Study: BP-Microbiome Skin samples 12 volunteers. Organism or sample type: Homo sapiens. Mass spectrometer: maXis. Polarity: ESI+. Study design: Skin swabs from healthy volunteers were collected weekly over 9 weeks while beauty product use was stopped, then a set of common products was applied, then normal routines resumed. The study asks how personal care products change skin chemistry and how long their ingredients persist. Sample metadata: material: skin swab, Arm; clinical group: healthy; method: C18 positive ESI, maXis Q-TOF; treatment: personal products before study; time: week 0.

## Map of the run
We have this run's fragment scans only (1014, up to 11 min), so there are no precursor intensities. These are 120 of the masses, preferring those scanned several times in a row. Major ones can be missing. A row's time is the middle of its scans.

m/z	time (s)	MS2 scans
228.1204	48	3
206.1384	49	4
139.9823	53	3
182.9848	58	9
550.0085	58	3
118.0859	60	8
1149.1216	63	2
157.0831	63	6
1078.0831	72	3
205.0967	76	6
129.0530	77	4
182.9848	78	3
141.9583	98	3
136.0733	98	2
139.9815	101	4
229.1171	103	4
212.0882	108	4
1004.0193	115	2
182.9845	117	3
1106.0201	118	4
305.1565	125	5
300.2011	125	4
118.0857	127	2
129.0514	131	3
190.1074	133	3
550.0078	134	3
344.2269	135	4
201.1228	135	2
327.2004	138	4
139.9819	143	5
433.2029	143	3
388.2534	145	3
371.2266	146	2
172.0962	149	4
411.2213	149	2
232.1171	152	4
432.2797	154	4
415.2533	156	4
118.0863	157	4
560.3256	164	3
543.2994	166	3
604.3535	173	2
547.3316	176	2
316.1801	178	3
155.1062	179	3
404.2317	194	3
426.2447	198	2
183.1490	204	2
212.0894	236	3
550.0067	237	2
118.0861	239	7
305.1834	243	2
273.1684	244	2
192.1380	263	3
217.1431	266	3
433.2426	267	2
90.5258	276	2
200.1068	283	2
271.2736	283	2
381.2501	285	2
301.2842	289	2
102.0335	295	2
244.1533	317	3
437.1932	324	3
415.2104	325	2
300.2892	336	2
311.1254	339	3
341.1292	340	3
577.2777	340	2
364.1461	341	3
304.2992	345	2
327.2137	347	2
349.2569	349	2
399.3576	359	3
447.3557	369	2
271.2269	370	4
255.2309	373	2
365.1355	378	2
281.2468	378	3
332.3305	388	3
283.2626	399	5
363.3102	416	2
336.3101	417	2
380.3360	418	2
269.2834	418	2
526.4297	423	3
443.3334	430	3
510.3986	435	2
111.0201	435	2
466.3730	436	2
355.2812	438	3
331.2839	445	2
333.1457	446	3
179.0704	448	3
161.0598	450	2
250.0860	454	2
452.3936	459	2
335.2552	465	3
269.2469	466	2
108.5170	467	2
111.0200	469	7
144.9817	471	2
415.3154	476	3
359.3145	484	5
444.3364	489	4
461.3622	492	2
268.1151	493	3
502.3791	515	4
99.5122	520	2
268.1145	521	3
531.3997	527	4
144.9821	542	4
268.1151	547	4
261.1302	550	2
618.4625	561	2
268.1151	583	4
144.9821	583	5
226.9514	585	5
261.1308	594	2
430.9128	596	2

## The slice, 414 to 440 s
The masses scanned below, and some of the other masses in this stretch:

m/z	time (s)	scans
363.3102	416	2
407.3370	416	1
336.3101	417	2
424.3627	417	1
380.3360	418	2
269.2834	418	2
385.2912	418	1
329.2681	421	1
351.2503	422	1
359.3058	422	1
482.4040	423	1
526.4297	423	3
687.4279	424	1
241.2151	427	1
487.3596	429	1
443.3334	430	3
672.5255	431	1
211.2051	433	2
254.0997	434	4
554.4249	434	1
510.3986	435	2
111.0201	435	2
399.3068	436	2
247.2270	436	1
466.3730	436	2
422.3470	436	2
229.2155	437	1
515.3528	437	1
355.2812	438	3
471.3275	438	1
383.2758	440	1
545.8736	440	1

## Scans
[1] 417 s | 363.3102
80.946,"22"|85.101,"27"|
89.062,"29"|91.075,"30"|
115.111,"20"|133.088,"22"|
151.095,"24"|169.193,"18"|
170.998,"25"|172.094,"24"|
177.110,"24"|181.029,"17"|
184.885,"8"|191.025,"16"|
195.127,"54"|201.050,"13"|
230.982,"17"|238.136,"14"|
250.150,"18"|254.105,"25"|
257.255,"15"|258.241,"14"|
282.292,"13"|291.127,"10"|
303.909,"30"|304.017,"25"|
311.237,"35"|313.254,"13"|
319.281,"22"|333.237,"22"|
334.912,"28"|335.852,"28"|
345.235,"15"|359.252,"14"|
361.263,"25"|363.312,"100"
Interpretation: Ion formula C20H43O5+; adduct and structure open. This scan alone may not settle the call. Some main peaks are unassigned, so the spectrum may be mixed.

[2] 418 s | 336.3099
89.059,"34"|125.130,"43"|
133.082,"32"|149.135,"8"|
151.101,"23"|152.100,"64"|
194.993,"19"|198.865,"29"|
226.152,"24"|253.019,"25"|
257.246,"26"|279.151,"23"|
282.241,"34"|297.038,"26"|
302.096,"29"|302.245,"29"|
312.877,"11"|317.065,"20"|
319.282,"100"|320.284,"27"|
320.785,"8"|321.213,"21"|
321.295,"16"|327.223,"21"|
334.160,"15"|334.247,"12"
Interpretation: Tentative composition C18H42NO4+. This scan alone may not settle the call. Some main peaks are unassigned, so the spectrum may be mixed.

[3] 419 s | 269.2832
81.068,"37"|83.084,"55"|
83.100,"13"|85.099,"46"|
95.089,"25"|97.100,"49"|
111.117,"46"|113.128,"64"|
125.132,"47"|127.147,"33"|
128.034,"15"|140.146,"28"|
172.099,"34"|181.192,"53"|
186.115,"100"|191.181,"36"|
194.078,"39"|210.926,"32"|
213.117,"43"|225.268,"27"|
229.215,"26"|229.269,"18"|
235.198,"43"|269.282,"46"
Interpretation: Tentative composition C18H37O+. Some main peaks are unassigned, so the spectrum may be mixed.

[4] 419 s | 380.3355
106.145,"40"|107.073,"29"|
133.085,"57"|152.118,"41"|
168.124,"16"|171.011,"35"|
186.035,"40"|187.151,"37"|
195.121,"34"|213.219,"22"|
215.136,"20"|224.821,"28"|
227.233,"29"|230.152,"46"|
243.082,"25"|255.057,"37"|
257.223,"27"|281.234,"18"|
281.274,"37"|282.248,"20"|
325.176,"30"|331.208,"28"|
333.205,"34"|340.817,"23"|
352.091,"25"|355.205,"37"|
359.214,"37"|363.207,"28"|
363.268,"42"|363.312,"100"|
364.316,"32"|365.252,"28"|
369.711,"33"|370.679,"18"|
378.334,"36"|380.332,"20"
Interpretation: Tentative composition C20H46NO5+. This scan alone may not settle the call. Some main peaks are unassigned, so the spectrum may be mixed.

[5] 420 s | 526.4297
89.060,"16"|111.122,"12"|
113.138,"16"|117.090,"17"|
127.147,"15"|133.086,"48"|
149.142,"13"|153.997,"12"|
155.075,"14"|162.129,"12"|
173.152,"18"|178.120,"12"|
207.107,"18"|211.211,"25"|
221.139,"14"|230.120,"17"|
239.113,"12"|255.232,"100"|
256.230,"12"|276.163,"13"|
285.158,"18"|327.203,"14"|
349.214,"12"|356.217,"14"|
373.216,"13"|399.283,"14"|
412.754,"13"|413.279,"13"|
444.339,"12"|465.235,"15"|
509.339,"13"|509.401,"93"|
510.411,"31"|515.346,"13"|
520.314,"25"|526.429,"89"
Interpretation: Tentative composition C27H60NO8+. This scan alone may not settle the call.

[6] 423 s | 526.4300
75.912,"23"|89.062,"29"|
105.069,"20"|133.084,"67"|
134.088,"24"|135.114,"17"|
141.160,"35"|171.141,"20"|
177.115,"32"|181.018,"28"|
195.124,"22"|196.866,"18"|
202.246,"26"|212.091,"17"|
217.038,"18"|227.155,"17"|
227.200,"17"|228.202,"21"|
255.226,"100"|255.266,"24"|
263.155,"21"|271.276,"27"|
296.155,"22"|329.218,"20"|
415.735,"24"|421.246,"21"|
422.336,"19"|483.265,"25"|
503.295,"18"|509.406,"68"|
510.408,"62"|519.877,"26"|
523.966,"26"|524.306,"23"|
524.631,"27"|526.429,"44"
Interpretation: Tentative composition C27H60NO8+. This scan alone may not settle the call. Some main peaks are unassigned, so the spectrum may be mixed.

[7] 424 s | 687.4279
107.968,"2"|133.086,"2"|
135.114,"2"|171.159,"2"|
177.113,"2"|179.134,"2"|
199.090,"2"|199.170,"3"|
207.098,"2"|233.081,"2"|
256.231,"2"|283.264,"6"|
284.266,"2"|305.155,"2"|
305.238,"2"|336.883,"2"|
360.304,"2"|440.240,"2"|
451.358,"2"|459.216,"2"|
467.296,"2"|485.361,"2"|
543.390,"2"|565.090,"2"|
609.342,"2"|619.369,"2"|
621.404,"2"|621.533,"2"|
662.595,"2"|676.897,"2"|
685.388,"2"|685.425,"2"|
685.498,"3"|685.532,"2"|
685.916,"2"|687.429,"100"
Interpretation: Precursor loses C5H8 to 619.369. Small ions: 171.159 C8H19N4+.

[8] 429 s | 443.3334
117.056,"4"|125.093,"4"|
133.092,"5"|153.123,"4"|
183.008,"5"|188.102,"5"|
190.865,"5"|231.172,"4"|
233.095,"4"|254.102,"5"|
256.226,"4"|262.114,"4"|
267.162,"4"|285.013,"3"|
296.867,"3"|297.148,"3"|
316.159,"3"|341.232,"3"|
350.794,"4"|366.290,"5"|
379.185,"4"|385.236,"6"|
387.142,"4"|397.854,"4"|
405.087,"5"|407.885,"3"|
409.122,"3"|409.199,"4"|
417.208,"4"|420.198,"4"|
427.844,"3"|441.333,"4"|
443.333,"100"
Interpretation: Ion formula C23H48NaO6+; adduct and structure open. Another ion of the same compound would help confirm this.

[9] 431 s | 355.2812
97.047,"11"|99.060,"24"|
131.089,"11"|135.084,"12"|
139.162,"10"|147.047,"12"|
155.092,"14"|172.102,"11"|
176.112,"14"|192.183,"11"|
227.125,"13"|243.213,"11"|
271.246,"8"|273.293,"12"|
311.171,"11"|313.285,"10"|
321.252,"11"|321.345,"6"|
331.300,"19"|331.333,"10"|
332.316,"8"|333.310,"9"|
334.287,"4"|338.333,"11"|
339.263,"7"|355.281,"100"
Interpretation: Tentative composition C21H39O4+. This scan alone may not settle the call. Some main peaks are unassigned, so the spectrum may be mixed.

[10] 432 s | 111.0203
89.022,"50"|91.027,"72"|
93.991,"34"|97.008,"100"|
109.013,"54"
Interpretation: Tentative composition C2H8O3P+. This scan alone may not settle the call. Some main peaks are unassigned, so the spectrum may be mixed.

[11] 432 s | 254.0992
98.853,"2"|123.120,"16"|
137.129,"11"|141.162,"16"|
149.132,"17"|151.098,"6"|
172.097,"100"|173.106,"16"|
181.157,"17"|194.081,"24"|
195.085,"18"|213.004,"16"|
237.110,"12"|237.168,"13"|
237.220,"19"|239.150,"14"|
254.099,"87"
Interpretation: C10H17NNaO5+; most likely C10H17NO5 as [M+Na]+. No structure assigned. This scan alone may not settle the call. Estimated probability 0.77.
Annotated peaks:
- 254.099 = precursor
- 194.081 = C10H12NO3+
- 172.097 = C8H14NO3+ loss of C2H3NaO2
- 151.098 = C6H15O4+
Ranked candidates for C10H17NO5 [M+Na]+:
- 2-[acetyl(2-acetyloxyethyl)amino]ethyl acetate, CC(=O)OCCN(CCOC(C)=O)C(C)=O: 0.33
- other: 0.67

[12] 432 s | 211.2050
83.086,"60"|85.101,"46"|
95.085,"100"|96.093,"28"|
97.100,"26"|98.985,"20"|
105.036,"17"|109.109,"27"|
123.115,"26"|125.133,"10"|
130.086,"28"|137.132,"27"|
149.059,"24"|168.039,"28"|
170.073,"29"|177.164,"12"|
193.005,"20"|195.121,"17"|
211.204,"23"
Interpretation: Tentative composition C14H27O+. Estimated probability 0.70.
Annotated peaks:
- 211.204 = precursor
- 177.164 = C13H21+
- 137.132 = C10H17+ loss of C4H10O
- 125.133 = C9H17+ loss of C5H10O
- 123.115 = C9H15+ loss of C5H12O
- 97.100 = C7H13+
- 95.085 = C7H11+
- 85.101 = C6H13+
- 83.086 = C6H11+

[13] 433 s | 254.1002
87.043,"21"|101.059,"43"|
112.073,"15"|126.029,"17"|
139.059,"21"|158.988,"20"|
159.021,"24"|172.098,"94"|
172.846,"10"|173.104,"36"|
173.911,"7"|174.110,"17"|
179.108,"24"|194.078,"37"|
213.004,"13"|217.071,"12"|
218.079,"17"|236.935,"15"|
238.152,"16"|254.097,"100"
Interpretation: C10H17NNaO5+; most likely C10H17NO5 as [M+Na]+. No structure assigned. Estimated probability 0.85. Class: Carboxylic acids and derivatives. This scan alone may not settle the call.
Annotated peaks:
- 254.097 = precursor
- 194.078 = C8H13NNaO3+ loss of C2H4O2
- 172.098 = C8H14NO3+ loss of C2H3NaO2
- 139.059 = C4H11O5+
- 112.073 = C4H11NNaO+
- 101.059 = C5H9O2+
- 87.043 = C4H7O2+
Ranked candidates for C10H17NO5 [M+Na]+:
- 2-[acetyl(2-acetyloxyethyl)amino]ethyl acetate, CC(=O)OCCN(CCOC(C)=O)C(C)=O: 0.34
- (2-acetamido-3-acetyloxybutyl) acetate, CC(=O)NC(COC(C)=O)C(C)OC(C)=O: 0.03
- other: 0.63

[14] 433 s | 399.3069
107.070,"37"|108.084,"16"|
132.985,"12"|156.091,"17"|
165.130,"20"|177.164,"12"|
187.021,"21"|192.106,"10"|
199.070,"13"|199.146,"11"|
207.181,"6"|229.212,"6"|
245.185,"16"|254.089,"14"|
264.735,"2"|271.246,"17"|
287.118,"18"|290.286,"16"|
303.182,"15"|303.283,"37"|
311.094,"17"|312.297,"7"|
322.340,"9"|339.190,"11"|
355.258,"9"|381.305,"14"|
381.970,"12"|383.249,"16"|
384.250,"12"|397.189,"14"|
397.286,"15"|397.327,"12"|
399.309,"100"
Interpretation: Tentative composition C21H44NaO5+. Another ion of the same compound would help confirm this. Some main peaks are unassigned, so the spectrum may be mixed.

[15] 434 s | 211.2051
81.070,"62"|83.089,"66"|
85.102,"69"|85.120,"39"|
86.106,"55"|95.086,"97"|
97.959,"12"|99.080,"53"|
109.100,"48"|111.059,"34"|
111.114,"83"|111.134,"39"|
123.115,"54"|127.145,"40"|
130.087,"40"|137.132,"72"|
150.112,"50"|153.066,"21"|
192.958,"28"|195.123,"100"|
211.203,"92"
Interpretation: Small ions: 95.086 C7H11+, 85.102 C6H13+, 81.070 C6H9+.

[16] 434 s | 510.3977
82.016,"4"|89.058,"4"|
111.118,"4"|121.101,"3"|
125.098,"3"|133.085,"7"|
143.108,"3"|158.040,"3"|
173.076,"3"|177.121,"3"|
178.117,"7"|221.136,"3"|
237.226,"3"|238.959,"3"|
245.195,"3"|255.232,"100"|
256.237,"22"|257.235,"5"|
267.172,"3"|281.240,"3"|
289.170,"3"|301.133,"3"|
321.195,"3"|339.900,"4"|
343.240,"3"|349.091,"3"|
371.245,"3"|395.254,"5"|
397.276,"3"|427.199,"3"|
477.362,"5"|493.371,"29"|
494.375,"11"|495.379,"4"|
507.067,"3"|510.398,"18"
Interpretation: [M+NH4]+ of C26H52O8; a weak lead is CCCCCCCCCCCCCC(=O)OCCOCCOCCOCCOCCOCCO or something close to it. Estimated probability 0.54. Class: Fatty Acyls.
Annotated peaks:
- 510.398 = precursor
- 493.371 = C26H53O8+ loss of NH3
- 255.232 = C16H31O2+
- 133.085 = C6H13O3+

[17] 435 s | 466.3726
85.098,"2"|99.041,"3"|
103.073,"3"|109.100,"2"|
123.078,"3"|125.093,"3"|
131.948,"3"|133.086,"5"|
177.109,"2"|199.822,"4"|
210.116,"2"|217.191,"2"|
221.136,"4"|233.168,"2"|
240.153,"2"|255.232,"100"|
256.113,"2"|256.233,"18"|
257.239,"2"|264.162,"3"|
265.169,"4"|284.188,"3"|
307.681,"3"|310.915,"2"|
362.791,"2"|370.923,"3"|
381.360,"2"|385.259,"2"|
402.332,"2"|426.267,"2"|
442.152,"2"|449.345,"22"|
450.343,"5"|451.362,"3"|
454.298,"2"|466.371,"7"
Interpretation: [M+NH4]+ of C24H48O7; a weak lead is CCCCCCCCCCCCCC(=O)OCCOCCOCCOCCOCCO or something close to it. Estimated probability 0.62. Class: Fatty Acyls.
Annotated peaks:
- 466.371 = precursor
- 450.343 = C23H48NO7+ loss of CH4
- 449.345 = C24H49O7+ loss of NH3
- 255.232 = C16H31O2+

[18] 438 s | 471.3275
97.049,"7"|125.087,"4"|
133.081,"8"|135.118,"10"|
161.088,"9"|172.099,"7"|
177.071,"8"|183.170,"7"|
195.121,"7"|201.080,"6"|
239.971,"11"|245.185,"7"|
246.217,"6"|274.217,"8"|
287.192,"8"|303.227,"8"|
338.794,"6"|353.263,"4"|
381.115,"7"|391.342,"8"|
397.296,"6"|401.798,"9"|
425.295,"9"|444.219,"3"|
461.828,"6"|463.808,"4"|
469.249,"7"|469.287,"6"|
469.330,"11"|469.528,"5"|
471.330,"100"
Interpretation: Comes out with scan 17, and the two masses fit one molecule, C24H48O7, as [M+NH4]+ there and [M+Na]+ here. That would make the ion C24H48NaO7+.

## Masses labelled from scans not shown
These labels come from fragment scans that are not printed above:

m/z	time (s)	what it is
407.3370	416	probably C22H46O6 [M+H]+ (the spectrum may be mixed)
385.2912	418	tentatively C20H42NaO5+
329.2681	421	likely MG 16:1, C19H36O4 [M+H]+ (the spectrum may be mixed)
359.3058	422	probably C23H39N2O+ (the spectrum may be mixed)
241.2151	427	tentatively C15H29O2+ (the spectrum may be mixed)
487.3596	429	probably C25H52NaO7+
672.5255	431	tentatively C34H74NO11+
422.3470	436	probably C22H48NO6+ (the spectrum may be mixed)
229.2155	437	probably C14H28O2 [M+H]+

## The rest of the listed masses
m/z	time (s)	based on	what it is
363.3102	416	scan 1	probably C20H43O5+ (the spectrum may be mixed)
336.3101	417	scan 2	tentatively C18H42NO4+ (the spectrum may be mixed)
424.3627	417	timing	probably [M+NH4]+ of the molecule that gives 407.3370 (C22H46O6)
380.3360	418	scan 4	tentatively C20H46NO5+ (the spectrum may be mixed)
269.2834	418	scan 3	tentatively C18H37O+ (the spectrum may be mixed)
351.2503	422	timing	probably [M+Na]+ of the molecule that gives 329.2681 (likely MG 16:1)
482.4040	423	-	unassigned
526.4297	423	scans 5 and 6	tentatively C27H60NO8+
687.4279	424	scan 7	unassigned
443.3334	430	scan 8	probably C23H48NaO6+
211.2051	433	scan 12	tentatively C14H27O+
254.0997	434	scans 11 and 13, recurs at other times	probably C10H17NO5 [M+Na]+ (perhaps background, or a peak's tail)
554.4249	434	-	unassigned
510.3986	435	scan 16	tentatively CCCCCCCCCCCCCC(=O)OCCOCCOCCOCCOCCOCCO or an isomer, C26H52O8 [M+NH4]+, usually a lab contaminant
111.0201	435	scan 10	tentatively C2H8O3P+ (the spectrum may be mixed)
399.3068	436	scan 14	tentatively C21H44NaO5+ (the spectrum may be mixed)
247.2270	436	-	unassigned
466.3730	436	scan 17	tentatively CCCCCCCCCCCCCC(=O)OCCOCCOCCOCCOCCO or an isomer, C24H48O7 [M+NH4]+, usually a lab contaminant
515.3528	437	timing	probably [M+Na]+ of the molecule that gives 510.3986 (tentatively CCCCCCCCCCCCCC(=O)OCCOCCOCCOCCOCCOCCO or an isomer), usually a lab contaminant
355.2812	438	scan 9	tentatively C21H39O4+ (the spectrum may be mixed)
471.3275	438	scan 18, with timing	probably [M+Na]+ of the molecule that gives 466.3730 (tentatively CCCCCCCCCCCCCC(=O)OCCOCCOCCOCCOCCO or an isomer), usually a lab contaminant
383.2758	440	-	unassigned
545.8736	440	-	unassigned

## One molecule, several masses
- At 416 s, 2 masses probably come from one molecule, C22H46O6: 407.3370 [M+H]+ and 424.3627 [M+NH4]+.
- At 421 s, 2 masses probably come from one molecule, likely MG 16:1 (C19H36O4): 329.2681 [M+H]+ and 351.2503 [M+Na]+.
- At 435 s, 2 masses probably come from one molecule, tentatively CCCCCCCCCCCCCC(=O)OCCOCCOCCOCCOCCOCCO or an isomer (C26H52O8), usually a lab contaminant: 510.3986 [M+NH4]+ and 515.3528 [M+Na]+.
- At 436 s, 2 masses probably come from one molecule, tentatively CCCCCCCCCCCCCC(=O)OCCOCCOCCOCCOCCO or an isomer (C24H48O7), usually a lab contaminant: 466.3730 [M+NH4]+ and 471.3275 [M+Na]+.